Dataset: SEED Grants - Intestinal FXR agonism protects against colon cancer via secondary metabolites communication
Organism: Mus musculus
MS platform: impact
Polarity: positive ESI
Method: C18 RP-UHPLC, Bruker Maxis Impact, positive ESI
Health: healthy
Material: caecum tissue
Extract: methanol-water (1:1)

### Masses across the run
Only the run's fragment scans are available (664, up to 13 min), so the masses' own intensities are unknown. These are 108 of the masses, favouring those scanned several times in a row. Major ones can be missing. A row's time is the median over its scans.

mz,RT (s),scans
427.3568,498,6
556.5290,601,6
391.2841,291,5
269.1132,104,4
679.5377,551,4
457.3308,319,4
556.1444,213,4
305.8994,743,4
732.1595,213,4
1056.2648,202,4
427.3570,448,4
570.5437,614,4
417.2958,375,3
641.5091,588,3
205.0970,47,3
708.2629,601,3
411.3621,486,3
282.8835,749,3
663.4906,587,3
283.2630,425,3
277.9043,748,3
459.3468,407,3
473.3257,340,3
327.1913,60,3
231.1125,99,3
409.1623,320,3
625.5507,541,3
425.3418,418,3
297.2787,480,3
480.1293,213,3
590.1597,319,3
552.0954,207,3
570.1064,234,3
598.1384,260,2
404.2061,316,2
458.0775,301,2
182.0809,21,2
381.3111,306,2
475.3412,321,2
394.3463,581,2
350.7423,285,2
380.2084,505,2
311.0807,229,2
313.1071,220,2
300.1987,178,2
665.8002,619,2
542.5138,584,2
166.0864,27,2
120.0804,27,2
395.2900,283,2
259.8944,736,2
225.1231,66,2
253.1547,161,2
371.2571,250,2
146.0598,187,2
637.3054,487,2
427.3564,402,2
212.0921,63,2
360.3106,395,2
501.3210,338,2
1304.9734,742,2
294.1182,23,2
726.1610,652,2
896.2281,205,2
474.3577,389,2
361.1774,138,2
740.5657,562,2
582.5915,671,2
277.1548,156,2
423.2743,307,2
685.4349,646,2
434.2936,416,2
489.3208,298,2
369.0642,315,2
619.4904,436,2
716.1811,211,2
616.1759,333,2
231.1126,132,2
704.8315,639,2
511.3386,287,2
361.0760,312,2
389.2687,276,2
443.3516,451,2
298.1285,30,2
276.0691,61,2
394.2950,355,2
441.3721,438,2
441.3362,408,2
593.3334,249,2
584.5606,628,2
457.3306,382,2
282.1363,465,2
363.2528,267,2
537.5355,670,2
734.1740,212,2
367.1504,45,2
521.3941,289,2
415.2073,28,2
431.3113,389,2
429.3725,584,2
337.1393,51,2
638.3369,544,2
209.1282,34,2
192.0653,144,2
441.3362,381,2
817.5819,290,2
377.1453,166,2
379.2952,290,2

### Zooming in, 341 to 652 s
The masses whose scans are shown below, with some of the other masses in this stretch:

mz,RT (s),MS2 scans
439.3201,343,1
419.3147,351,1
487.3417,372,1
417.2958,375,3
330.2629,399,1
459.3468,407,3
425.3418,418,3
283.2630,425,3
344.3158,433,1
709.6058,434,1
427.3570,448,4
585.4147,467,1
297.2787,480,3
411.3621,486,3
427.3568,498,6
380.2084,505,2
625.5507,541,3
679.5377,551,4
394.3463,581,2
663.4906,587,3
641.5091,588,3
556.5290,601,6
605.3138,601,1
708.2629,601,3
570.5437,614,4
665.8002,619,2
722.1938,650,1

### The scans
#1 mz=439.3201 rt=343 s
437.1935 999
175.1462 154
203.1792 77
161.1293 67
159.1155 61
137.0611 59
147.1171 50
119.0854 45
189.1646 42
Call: Ion formula probably C29H43O3+. Much of the strong signal is not assigned to this ion.

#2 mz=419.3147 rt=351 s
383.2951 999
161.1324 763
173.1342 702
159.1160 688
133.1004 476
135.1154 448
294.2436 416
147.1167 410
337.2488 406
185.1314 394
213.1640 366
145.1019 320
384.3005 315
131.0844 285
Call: The ion is C26H43O4+.

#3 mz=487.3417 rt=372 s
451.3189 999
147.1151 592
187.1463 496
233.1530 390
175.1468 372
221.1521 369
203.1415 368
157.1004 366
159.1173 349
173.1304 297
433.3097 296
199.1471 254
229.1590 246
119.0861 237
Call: Ion C30H47O5+, likely [M+H]+ of C30H46O5; structure open.
Peaks: 119.0861 C9H11+; 157.1004 C12H13+; 159.1173 C12H15+; 175.1468 C13H19+; 199.1471 C15H19+; 229.1590 C16H21O+; 233.1530 C15H21O2+; 433.3097 C30H41O2+ loss of 3 H2O; 451.3189 C30H43O3+ loss of 2 H2O

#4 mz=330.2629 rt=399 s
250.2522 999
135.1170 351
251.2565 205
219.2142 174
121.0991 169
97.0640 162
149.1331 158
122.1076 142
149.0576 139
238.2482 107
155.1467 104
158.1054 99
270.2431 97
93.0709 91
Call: Ion formula probably C18H36NO4+.
Peaks: 97.0640 C6H9O+; 135.1170 C10H15+; 149.1331 C11H17+; 250.2522 C17H32N+ loss of CH4O4; 270.2431 C16H32NO2+ loss of C2H4O2

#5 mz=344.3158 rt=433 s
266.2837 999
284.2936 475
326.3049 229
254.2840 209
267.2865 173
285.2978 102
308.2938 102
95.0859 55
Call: Lipid Cer 20:0;O2 (C20H41NO3, [M+H]+); chains and positions are not fixed.
Peaks: 95.0859 C7H11+; 254.2840 C17H36N+ loss of C3H6O3; 266.2837 C18H36N+ loss of C2H6O3; 284.2936 C18H38NO+ loss of C2H4O2; 308.2938 C20H38NO+ loss of 2 H2O; 326.3049 C20H40NO2+ loss of H2O

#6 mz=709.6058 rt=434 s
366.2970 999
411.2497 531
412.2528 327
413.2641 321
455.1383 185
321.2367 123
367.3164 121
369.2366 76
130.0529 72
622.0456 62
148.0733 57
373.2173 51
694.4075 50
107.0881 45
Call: Elutes with scan 5, and the two masses fit one molecule, C20H41NO3, as [M+H]+ there and [2M+Na]+ here. The ion is then C40H82N2NaO6+.

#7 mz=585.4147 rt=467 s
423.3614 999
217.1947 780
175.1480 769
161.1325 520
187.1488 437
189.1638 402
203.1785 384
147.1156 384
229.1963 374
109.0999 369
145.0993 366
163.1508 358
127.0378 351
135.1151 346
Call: Ion formula probably C36H57O6+. This ion alone may not settle the call.
Peaks: 127.0378 C6H7O3+; 147.1156 C11H15+; 161.1325 C12H17+; 175.1480 C13H19+; 189.1638 C14H21+; 203.1785 C15H23+; 217.1947 C16H25+; 423.3614 C30H47O+ loss of C6H10O5

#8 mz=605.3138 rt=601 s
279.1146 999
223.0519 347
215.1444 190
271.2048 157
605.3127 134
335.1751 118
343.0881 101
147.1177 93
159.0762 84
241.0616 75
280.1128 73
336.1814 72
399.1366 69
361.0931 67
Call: [M+H]+ of C33H50O6P2; best candidate, uncertain: Bis (2,4-di-tert-butylphenyl) pentaerythritol diphosphite, CC(C)(C)c1ccc(OP2OCC3(CO2)COP(Oc2ccc(C(C)(C)C)cc2C(C)(C)C)OC3)c(C(C)(C)C)c1.
Ranked candidates for C33H50O6P2 [M+H]+: Bis (2,4-di-tert-butylphenyl) pentaerythritol diphosphite, CC(C)(C)c1ccc(OP2OCC3(CO2)COP(Oc2ccc(C(C)(C)C)cc2C(C)(C)C)OC3)c(C(C)(C)C)c1, p=67%; none of these, p=33%
Peaks: 223.0519 C11H12O3P+; 271.2048 C19H27O+; 279.1146 C15H20O3P+; 605.3127 C33H51O6P2+ precursor

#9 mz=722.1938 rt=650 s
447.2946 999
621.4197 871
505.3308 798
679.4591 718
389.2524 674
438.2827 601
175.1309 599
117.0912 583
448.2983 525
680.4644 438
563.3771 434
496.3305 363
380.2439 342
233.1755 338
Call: Small ions: 117.0912 C6H13O2+.

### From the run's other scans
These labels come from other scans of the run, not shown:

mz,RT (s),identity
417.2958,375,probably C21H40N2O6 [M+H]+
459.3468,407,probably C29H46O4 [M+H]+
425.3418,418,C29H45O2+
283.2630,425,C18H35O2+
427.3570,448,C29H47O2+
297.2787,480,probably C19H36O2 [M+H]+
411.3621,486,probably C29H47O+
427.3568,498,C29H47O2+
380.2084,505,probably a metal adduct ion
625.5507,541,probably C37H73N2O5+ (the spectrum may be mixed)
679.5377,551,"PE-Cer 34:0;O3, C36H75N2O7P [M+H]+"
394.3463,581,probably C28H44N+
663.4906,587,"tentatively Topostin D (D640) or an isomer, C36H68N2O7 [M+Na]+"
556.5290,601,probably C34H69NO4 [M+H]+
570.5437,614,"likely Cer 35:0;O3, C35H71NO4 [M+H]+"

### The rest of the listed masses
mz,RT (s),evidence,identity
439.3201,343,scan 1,tentatively C29H43O3+ (the spectrum may be mixed)
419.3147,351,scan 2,probably C26H43O4+
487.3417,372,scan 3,probably C30H46O5 [M+H]+
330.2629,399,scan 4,tentatively C18H36NO4+
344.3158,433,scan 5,"Cer 20:0;O2, C20H41NO3 [M+H]+"
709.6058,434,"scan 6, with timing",probably [2M+Na]+ of the molecule that gives 344.3158 (Cer 20:0;O2)
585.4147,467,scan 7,tentatively C36H57O6+
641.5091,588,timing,probably [M+H]+ of the molecule that gives 663.4906 (tentatively Topostin D (D640) or an isomer)
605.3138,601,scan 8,"tentatively Bis (2,4-di-tert-butylphenyl) pentaerythritol diphosphite, C33H50O6P2 [M+H]+, usually a lab contaminant"
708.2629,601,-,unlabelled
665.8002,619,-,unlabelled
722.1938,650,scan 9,unlabelled

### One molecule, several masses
- At 433 s, 2 masses probably come from one molecule, Cer 20:0;O2 (C20H41NO3): 344.3158 [M+H]+ and 709.6058 [2M+Na]+.
- At 587 s, 2 masses probably come from one molecule, tentatively Topostin D (D640) or an isomer (C36H68N2O7): 663.4906 [M+Na]+ and 641.5091 [M+H]+.